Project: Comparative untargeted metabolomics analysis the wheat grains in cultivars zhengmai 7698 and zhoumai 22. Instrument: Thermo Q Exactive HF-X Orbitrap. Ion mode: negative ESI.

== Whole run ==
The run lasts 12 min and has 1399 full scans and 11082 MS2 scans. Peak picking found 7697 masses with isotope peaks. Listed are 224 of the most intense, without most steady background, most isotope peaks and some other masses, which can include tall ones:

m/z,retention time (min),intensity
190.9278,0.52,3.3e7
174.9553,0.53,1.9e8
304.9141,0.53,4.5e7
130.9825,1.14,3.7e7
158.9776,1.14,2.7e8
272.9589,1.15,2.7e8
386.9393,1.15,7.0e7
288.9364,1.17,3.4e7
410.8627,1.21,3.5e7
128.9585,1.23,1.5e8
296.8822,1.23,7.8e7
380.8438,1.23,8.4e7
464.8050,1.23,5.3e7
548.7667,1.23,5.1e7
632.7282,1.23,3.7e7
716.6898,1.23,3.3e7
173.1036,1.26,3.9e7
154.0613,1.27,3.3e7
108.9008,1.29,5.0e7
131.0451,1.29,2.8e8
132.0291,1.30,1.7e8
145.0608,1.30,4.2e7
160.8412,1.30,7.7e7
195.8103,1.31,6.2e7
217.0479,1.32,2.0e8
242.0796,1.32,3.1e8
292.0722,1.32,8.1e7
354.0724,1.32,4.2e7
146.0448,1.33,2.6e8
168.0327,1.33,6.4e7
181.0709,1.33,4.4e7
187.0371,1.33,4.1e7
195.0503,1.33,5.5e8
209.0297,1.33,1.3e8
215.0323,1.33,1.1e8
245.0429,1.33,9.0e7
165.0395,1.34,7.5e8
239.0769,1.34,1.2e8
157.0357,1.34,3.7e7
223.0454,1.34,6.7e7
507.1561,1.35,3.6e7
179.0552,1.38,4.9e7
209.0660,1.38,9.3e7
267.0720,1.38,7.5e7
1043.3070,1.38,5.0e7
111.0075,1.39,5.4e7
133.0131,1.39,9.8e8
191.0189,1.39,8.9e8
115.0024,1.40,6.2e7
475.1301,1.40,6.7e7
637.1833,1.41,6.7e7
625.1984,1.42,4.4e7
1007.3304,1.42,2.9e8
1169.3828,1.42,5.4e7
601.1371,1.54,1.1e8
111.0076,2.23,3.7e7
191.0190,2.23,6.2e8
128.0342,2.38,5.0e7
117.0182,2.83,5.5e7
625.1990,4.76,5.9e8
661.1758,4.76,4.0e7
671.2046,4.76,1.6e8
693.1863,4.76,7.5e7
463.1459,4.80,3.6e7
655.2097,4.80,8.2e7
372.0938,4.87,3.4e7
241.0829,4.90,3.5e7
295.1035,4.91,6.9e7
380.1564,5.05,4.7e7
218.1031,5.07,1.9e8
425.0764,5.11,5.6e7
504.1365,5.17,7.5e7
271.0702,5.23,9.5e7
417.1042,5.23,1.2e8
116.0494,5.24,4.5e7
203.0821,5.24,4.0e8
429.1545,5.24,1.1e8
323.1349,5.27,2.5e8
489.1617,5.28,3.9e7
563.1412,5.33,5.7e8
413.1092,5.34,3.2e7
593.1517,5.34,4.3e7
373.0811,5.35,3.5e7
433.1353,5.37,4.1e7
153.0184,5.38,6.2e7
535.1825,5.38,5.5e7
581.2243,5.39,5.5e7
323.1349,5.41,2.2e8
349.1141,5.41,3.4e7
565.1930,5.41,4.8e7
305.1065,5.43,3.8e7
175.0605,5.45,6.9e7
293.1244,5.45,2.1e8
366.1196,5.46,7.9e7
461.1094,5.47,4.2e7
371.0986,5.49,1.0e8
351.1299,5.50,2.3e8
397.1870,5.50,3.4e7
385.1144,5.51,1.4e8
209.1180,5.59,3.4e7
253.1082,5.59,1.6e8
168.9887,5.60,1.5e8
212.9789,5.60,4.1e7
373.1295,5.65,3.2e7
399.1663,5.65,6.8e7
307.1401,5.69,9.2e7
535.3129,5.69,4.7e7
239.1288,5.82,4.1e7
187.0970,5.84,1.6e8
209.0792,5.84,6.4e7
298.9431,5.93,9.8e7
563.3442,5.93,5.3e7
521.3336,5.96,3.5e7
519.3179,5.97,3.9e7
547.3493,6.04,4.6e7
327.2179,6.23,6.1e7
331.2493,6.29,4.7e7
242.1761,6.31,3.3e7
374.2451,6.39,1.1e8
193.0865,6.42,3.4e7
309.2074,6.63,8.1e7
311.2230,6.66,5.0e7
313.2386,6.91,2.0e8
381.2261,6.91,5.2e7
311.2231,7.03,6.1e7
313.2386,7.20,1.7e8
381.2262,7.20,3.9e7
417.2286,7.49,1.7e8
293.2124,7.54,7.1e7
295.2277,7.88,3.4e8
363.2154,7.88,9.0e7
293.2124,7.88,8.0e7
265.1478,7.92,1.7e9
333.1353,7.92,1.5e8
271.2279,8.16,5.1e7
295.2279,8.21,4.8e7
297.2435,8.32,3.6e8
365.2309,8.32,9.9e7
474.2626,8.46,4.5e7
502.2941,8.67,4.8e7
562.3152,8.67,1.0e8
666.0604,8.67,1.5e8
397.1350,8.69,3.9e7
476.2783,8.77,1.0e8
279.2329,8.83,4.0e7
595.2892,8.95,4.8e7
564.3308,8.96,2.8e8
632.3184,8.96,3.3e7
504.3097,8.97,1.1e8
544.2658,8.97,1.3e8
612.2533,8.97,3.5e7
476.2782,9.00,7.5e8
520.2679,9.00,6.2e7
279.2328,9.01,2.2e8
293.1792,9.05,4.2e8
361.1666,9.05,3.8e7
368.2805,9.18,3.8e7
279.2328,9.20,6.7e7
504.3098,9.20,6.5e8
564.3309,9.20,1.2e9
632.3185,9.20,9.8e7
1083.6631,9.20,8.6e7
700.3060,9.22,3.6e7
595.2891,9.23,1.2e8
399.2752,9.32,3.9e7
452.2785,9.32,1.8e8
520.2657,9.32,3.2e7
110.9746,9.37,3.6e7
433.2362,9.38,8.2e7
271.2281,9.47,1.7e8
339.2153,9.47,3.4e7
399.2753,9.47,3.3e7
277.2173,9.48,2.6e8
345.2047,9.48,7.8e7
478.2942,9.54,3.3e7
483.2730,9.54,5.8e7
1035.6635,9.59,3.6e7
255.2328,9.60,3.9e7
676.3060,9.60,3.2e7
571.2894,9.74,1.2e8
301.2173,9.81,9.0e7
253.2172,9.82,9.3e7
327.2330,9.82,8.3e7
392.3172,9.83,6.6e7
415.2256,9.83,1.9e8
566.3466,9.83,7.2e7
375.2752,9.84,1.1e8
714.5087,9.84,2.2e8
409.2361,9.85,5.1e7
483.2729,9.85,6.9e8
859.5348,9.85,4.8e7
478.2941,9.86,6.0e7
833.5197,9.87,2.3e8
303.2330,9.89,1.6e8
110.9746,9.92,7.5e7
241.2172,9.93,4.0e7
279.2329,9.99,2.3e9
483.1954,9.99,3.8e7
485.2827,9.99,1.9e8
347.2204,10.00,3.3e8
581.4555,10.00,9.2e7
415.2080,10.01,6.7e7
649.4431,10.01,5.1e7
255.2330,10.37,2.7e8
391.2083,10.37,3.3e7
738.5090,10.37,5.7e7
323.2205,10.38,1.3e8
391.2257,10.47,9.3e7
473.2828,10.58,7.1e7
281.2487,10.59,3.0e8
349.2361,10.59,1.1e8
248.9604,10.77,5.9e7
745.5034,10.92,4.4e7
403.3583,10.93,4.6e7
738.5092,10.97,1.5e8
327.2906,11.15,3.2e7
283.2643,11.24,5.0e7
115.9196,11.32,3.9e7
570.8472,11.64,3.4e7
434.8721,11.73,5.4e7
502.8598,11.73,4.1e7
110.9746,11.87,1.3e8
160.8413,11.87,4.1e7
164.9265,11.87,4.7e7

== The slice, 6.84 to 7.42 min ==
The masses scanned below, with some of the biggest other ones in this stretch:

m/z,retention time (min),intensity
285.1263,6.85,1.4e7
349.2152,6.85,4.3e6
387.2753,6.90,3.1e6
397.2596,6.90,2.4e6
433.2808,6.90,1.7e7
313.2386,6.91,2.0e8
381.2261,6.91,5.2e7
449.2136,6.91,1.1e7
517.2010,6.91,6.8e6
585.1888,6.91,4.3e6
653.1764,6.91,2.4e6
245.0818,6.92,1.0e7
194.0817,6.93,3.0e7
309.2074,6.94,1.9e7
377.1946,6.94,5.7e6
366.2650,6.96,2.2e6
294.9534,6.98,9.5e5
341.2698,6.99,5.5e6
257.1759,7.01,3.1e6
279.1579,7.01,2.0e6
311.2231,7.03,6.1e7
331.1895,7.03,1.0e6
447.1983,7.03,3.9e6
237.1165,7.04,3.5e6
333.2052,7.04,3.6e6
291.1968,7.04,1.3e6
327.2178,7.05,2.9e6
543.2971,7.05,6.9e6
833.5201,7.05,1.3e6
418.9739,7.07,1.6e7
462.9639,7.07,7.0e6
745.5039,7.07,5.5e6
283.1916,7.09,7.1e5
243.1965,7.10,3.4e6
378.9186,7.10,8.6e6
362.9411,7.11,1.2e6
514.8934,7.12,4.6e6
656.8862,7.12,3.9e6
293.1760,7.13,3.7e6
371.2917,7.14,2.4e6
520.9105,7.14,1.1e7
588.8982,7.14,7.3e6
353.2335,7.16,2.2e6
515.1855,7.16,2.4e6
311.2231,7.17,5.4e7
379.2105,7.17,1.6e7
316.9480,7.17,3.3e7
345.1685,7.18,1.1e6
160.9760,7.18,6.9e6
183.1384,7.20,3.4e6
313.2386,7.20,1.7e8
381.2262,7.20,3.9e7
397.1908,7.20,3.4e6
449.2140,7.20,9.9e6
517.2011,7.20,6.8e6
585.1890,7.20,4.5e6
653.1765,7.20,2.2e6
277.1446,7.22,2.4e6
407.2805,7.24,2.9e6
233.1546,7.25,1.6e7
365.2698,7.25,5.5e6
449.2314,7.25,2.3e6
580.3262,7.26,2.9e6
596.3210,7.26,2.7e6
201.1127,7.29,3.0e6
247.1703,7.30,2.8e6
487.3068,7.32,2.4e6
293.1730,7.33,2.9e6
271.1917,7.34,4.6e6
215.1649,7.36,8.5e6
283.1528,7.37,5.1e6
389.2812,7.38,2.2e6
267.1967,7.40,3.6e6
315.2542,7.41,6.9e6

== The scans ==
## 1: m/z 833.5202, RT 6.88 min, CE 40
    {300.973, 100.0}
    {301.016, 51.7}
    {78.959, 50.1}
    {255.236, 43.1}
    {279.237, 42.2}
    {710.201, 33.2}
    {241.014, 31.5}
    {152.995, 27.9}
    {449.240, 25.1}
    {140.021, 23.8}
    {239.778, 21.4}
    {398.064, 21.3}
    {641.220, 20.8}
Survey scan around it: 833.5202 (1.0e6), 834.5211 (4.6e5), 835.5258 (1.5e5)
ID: Probably PI 34:2, C43H79O13P, as [M-H]-.
Peak formulas, by exact mass:
  78.959 O3P-
  152.995 C3H6O5P-
  300.973 C10H6O9P-

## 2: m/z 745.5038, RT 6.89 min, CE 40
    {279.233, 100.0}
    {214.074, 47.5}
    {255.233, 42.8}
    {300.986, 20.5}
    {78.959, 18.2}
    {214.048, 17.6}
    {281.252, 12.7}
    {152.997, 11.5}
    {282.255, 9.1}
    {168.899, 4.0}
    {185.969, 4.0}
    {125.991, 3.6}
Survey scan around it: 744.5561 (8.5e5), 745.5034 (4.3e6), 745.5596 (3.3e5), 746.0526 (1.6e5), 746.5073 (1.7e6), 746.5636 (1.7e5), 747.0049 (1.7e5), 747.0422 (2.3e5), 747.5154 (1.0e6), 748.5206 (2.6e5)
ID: The ion is C40H74O10P-. A better scan would help confirm this.

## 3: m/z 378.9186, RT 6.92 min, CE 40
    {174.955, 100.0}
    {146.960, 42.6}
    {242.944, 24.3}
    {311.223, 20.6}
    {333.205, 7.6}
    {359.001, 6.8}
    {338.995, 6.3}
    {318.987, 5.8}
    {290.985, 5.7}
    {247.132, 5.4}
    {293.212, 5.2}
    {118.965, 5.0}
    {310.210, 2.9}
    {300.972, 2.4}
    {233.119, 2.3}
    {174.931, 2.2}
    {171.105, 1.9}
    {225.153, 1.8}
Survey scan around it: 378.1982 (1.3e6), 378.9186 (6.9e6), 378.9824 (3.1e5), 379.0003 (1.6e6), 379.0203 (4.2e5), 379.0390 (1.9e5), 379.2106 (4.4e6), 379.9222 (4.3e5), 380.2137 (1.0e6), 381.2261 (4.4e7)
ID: Reads as inorganic or metal-containing ion. The spectrum may be mixed.

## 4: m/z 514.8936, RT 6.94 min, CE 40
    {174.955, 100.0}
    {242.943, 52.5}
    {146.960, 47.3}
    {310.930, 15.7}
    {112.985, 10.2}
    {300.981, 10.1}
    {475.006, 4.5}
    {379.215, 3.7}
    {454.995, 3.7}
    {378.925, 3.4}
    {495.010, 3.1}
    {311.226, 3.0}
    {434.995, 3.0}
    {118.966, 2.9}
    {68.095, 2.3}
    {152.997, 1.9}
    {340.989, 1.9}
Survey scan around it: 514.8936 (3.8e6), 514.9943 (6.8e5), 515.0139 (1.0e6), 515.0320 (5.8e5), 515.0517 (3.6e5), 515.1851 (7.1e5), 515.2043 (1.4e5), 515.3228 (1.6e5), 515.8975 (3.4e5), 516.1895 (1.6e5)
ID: Reads as inorganic or metal-containing ion. A better scan would help confirm this.

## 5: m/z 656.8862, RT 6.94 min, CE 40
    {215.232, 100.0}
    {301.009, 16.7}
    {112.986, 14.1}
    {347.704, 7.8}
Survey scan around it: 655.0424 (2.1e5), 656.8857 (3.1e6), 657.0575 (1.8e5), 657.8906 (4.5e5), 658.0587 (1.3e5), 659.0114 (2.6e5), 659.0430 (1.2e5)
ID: Reads as inorganic or metal-containing ion. A better scan would help confirm this.

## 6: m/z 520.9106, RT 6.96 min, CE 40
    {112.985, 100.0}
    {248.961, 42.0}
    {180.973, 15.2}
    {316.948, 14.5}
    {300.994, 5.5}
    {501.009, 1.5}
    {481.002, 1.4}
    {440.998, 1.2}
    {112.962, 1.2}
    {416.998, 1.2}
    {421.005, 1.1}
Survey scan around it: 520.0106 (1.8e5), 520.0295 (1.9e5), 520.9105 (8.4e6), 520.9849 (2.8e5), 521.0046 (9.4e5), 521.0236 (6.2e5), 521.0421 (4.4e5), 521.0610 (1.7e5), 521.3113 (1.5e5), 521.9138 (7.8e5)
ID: Reads as inorganic or metal-containing ion.

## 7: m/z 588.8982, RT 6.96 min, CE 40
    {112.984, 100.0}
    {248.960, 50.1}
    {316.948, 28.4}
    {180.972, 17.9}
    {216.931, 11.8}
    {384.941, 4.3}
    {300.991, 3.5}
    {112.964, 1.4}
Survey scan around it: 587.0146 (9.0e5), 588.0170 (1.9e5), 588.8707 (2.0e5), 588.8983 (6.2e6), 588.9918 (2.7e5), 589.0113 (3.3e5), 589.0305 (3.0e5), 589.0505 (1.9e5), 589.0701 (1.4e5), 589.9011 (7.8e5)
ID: Reads as inorganic or metal-containing ion.

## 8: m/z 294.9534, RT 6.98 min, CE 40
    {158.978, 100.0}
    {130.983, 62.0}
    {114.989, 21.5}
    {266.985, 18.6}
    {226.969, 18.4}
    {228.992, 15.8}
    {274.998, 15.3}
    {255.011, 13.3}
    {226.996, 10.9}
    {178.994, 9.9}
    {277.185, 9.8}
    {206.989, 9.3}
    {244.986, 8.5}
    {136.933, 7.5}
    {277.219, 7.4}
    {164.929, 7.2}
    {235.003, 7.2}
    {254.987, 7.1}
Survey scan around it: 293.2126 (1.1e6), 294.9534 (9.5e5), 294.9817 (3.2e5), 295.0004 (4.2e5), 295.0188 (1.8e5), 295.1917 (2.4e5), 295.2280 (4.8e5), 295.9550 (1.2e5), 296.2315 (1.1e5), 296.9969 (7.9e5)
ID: Reads as inorganic or metal-containing ion. A better scan would help confirm this. The spectrum may be mixed.

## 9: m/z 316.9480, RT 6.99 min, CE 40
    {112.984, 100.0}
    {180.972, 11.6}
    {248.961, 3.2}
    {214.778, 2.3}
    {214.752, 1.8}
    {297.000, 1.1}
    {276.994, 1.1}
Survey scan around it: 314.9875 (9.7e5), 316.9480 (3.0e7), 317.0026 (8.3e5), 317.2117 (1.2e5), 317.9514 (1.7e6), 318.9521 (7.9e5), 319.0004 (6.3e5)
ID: Likely salt cluster ion: C5HO6F6Na2-.

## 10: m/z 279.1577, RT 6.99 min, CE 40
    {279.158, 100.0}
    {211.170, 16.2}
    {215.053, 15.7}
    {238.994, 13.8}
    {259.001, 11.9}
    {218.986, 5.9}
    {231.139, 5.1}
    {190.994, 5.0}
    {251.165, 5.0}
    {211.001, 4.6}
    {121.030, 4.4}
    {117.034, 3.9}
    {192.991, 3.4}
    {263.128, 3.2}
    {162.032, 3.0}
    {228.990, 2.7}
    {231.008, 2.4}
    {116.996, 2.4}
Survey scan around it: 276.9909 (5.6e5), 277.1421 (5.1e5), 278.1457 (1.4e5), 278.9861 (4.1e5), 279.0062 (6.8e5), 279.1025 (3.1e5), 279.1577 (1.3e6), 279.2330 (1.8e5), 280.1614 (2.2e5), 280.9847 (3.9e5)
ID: No confident formula. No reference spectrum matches. The spectrum may be mixed.

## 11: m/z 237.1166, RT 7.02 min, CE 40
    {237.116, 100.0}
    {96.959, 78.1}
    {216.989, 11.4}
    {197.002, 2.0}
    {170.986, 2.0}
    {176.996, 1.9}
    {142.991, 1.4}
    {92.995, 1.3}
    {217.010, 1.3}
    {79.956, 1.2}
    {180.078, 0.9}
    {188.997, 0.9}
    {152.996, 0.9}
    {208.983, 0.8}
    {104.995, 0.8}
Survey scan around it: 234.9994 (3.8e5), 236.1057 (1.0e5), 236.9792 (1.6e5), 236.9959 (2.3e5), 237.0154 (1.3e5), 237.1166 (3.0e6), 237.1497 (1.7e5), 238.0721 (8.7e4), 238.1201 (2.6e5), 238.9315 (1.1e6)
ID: Ion C10H21O4S-, likely [M-H]- of C10H22O4S; structure open. Likely class: Organic sulfuric acids and derivatives.
Peak formulas, by exact mass:
  96.959 HO4S-
  237.116 C10H21O4S- (precursor)
Possible structures for C10H22O4S [M-H]- (probability):
  decyl hydrogen sulfate, CCCCCCCCCCOS(=O)(=O)O (24%)
  decan-2-yl hydrogen sulfate, CCCCCCCCC(C)OS(=O)(=O)O (3%)
  none of these (73%)

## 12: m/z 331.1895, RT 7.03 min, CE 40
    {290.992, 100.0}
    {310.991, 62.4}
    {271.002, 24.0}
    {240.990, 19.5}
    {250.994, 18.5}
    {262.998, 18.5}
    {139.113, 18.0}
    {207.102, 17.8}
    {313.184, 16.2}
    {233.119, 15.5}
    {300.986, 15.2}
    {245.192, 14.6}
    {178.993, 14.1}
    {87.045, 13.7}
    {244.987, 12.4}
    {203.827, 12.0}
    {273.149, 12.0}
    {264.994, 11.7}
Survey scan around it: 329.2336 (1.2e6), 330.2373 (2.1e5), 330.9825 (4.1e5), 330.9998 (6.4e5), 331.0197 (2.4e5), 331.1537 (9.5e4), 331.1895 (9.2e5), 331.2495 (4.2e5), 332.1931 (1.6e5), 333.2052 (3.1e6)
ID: No confident formula. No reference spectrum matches. The spectrum may be mixed.

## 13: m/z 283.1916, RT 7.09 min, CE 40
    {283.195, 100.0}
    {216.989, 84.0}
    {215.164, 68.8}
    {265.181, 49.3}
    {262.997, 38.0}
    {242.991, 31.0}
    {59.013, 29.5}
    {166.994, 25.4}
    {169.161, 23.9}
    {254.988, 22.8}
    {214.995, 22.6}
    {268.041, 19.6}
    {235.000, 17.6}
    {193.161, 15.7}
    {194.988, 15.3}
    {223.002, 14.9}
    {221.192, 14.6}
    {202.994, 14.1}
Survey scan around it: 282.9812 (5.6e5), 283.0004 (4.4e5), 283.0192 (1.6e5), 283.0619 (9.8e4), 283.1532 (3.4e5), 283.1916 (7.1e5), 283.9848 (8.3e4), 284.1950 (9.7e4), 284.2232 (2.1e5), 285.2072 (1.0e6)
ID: No confident formula. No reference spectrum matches. The spectrum may be mixed.

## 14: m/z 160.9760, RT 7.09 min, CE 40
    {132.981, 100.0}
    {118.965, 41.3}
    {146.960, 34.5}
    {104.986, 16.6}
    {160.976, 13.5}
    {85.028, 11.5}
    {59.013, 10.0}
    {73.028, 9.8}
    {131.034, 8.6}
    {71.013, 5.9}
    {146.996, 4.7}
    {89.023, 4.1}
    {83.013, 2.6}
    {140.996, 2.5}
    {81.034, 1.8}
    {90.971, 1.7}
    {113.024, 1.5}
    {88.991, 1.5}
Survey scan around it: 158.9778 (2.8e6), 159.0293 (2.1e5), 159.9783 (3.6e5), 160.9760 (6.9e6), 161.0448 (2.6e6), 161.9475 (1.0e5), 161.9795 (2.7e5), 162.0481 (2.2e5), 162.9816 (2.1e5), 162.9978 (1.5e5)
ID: Losses from the precursor: CO to 132.981, C2H2O to 118.965. No confident formula. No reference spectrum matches.

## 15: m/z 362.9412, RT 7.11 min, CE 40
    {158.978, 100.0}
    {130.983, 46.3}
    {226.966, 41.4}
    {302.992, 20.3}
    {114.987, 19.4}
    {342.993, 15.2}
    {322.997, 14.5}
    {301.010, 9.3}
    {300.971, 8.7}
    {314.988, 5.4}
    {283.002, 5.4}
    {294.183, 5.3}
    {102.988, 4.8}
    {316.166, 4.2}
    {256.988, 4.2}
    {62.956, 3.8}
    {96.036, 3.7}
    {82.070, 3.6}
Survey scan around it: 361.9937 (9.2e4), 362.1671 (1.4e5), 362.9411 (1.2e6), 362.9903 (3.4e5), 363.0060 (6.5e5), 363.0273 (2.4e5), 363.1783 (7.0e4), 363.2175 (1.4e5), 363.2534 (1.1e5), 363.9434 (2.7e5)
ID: Reads as inorganic or metal-containing ion. The spectrum may be mixed.

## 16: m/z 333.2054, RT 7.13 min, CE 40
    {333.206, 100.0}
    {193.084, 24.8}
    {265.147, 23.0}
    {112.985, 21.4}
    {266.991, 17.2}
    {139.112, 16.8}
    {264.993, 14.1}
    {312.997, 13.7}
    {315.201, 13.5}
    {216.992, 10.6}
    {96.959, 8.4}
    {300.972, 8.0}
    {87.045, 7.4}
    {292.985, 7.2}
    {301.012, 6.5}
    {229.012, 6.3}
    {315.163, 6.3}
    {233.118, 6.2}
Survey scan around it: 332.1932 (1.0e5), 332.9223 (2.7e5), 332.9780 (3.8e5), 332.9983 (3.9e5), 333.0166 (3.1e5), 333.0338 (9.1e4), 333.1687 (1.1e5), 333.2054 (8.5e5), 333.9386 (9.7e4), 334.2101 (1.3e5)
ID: No confident formula. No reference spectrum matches. The spectrum may be mixed.

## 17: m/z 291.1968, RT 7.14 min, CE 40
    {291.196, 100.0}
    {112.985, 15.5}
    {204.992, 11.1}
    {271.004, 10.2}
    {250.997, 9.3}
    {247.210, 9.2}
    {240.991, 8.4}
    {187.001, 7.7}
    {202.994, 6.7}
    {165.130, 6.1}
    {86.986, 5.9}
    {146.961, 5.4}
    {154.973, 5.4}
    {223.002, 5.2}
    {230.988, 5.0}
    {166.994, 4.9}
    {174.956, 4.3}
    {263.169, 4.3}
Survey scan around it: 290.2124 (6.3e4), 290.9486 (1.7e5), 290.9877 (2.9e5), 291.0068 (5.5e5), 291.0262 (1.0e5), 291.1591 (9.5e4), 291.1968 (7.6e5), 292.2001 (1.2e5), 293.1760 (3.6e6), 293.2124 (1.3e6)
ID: The ion is C18H27O3-. Another ion of the same compound would help confirm this. The spectrum may be mixed.

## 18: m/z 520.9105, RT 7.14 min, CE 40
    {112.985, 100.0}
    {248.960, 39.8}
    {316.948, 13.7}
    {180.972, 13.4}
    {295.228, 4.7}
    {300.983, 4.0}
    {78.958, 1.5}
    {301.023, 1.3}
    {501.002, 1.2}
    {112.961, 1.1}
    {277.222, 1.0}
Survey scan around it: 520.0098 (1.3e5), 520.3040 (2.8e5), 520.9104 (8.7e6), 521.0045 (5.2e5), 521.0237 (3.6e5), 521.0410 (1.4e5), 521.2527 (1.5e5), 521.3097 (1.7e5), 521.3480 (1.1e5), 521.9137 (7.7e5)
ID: Reads as inorganic or metal-containing ion.

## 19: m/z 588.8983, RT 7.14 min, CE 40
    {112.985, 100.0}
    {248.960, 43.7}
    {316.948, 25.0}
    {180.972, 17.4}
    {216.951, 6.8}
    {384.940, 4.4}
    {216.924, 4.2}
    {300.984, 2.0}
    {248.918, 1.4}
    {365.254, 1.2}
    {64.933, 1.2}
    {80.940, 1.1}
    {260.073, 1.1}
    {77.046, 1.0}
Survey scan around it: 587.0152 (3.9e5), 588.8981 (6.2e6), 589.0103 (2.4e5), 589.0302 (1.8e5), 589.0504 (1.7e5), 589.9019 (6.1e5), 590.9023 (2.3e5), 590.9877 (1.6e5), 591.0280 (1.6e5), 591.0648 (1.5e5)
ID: Reads as inorganic or metal-containing ion.

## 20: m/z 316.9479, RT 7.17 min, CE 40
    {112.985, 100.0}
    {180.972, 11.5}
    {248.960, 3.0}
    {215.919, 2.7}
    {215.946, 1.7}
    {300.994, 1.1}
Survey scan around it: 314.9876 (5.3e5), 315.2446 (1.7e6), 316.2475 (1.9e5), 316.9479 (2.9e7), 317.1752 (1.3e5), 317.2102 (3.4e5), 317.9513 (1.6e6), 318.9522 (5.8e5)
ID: Likely salt cluster ion: C5HO6F6Na2-.

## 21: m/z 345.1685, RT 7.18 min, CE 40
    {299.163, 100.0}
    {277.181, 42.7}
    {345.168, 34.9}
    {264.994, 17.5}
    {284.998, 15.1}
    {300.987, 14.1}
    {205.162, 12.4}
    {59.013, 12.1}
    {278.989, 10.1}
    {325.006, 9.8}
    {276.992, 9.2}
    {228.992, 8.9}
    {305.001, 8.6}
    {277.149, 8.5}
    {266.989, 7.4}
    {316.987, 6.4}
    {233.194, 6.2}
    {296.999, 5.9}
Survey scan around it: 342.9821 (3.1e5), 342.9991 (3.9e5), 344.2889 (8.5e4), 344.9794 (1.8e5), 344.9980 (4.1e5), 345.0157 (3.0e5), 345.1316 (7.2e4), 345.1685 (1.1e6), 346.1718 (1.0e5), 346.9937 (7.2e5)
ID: Tentative composition C20H25O5-.
Peak formulas, by exact mass:
  59.013 C2H3O2-
  299.163 C19H23O3-
  345.168 C20H25O5- (precursor)

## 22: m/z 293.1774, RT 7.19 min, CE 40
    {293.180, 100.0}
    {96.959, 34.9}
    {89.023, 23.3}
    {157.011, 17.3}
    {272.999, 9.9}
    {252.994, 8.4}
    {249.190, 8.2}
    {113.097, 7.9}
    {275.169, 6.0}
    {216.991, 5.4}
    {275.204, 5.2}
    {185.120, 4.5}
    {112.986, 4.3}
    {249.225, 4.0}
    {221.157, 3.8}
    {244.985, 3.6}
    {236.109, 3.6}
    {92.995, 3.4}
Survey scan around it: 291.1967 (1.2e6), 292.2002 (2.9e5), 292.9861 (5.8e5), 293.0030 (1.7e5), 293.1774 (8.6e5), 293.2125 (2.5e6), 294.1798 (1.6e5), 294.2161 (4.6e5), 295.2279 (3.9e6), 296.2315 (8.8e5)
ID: Tentative composition C17H25O4-. The spectrum may be mixed.

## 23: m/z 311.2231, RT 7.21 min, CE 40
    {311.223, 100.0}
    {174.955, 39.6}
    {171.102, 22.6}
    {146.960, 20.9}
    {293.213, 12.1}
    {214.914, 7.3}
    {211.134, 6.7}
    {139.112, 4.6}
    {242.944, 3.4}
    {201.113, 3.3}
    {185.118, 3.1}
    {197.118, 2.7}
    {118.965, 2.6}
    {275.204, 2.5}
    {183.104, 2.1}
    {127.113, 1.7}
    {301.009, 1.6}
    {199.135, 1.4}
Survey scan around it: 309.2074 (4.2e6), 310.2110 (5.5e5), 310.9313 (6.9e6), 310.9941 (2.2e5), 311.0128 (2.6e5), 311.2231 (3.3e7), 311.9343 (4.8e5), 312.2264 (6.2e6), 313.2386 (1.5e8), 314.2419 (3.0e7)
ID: No confident formula. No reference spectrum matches.

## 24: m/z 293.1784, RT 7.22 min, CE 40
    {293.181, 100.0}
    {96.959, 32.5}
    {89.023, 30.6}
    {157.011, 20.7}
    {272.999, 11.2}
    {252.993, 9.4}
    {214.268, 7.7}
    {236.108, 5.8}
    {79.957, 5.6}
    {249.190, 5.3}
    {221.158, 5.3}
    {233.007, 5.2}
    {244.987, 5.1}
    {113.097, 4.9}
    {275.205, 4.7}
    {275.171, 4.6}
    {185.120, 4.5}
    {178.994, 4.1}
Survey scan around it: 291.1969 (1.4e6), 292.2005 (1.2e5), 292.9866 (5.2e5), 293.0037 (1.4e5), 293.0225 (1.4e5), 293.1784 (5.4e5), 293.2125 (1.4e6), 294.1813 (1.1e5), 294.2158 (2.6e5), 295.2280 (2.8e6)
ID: Formula candidates: C14H29O4S- 0.44. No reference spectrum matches. The spectrum may be mixed.

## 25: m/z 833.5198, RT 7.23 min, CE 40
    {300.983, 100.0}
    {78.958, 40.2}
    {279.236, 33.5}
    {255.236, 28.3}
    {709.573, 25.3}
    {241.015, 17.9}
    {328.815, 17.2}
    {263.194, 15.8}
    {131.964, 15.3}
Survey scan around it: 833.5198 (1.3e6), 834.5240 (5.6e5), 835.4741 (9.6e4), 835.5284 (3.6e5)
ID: The ion is C43H78O13P-.

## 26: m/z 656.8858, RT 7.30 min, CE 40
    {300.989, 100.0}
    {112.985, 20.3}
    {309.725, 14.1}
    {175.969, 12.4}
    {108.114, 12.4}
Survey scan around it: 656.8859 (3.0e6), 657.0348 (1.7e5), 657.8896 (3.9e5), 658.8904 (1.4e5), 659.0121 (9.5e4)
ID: Reads as inorganic or metal-containing ion. A better scan would help confirm this.

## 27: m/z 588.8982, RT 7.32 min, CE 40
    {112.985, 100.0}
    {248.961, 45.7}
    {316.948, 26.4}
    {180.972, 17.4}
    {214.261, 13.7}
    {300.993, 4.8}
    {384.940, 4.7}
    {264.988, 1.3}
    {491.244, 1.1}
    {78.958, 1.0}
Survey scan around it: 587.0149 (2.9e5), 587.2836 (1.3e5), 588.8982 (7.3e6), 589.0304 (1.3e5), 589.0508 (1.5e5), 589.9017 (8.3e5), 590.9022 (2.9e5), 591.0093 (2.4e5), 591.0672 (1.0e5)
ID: Reads as inorganic or metal-containing ion.

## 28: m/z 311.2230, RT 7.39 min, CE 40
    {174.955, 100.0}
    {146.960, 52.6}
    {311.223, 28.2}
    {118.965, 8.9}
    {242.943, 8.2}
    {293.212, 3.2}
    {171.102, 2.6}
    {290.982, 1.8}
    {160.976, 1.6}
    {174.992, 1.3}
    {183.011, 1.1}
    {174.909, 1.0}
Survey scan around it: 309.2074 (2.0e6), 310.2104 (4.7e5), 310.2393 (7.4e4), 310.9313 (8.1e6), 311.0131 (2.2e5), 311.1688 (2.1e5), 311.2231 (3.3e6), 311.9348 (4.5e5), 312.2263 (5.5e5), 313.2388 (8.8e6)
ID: Tentative composition C18H31O4-. Another ion of the same compound would help confirm this. Much of the strong signal is not assigned to this ion. The spectrum may be mixed.

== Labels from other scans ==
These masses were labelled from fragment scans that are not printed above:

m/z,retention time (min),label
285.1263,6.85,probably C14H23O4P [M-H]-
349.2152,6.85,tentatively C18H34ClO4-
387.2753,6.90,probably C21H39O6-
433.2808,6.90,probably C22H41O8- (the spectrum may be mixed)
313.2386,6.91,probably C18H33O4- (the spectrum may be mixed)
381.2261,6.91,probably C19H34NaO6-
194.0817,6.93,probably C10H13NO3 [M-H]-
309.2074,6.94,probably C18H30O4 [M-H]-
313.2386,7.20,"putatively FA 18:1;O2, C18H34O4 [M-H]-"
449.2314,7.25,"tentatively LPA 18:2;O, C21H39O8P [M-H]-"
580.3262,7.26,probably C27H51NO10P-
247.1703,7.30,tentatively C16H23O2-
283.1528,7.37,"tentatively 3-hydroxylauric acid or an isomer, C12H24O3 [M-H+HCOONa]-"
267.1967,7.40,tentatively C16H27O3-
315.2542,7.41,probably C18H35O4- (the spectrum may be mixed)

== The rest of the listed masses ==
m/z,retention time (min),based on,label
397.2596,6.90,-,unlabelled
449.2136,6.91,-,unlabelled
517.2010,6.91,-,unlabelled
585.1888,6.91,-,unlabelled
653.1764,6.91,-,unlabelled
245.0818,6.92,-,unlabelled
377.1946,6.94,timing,probably [M-H+HCOONa]- of the molecule that gives 309.2074 (C18H30O4)
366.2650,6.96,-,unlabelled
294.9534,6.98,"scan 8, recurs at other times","probably an inorganic or metal-containing ion (perhaps background, or a peak's tail)"
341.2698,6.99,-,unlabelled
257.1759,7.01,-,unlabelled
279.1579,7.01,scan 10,unlabelled
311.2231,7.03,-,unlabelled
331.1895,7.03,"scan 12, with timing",probably [M+Na-2H]- of the molecule that gives 309.2074 (C18H30O4)
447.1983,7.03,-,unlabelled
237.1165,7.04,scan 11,probably C10H22O4S [M-H]-
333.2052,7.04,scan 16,unlabelled
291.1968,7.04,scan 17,probably C18H27O3- (the spectrum may be mixed)
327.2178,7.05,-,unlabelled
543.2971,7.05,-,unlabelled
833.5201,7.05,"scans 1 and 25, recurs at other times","likely PI 34:2, C43H79O13P [M-H]- (perhaps background, or a peak's tail)"
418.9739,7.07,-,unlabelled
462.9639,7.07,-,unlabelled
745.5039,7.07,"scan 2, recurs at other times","probably C40H74O10P- (perhaps background, or a peak's tail)"
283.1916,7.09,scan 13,unlabelled
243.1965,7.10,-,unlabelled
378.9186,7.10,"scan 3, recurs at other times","probably an inorganic or metal-containing ion (perhaps background, or a peak's tail)"
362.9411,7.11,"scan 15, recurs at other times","probably an inorganic or metal-containing ion (perhaps background, or a peak's tail)"
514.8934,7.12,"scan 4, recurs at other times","probably an inorganic or metal-containing ion (perhaps background, or a peak's tail)"
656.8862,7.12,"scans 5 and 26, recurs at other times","probably an inorganic or metal-containing ion (perhaps background, or a peak's tail)"
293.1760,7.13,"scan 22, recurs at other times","tentatively C17H25O4- (the spectrum may be mixed) (perhaps background, or a peak's tail)"
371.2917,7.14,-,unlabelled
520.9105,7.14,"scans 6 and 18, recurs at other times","probably an inorganic or metal-containing ion (perhaps background, or a peak's tail)"
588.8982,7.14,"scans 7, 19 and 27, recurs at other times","probably an inorganic or metal-containing ion (perhaps background, or a peak's tail)"
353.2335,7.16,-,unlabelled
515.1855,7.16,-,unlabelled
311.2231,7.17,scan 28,tentatively C18H31O4- (the spectrum may be mixed)
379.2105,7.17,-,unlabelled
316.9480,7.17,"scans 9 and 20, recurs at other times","probably a salt cluster ion (perhaps background, or a peak's tail)"
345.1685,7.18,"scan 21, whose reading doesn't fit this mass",unlabelled
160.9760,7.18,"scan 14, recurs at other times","unlabelled (perhaps background, or a peak's tail)"
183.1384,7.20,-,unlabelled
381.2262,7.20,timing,probably [M-H+HCOONa]- of the molecule that gives 313.2386 (putatively FA 18:1;O2)
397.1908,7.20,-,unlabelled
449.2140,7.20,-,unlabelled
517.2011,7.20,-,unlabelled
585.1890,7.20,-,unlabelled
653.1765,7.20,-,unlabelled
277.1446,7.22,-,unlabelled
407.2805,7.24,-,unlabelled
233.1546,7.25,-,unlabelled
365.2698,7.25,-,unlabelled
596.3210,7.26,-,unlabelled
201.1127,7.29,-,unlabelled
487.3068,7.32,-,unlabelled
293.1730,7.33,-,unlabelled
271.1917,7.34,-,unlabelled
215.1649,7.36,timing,probably [M-H]- of the molecule that gives 283.1528 (tentatively 3-hydroxylauric acid or an isomer)
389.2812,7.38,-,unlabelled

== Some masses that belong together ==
- At 6.94 min, 3 masses probably come from one molecule, C18H30O4: 309.2074 [M-H]-, 331.1895 [M+Na-2H]- and 377.1946 [M-H+HCOONa]-.
- At 7.20 min, 2 masses probably come from one molecule, putatively FA 18:1;O2 (C18H34O4): 313.2386 [M-H]- and 381.2262 [M-H+HCOONa]-.
- At 7.37 min, 2 masses probably come from one molecule, tentatively 3-hydroxylauric acid or an isomer (C12H24O3): 283.1528 [M-H+HCOONa]- and 215.1649 [M-H]-.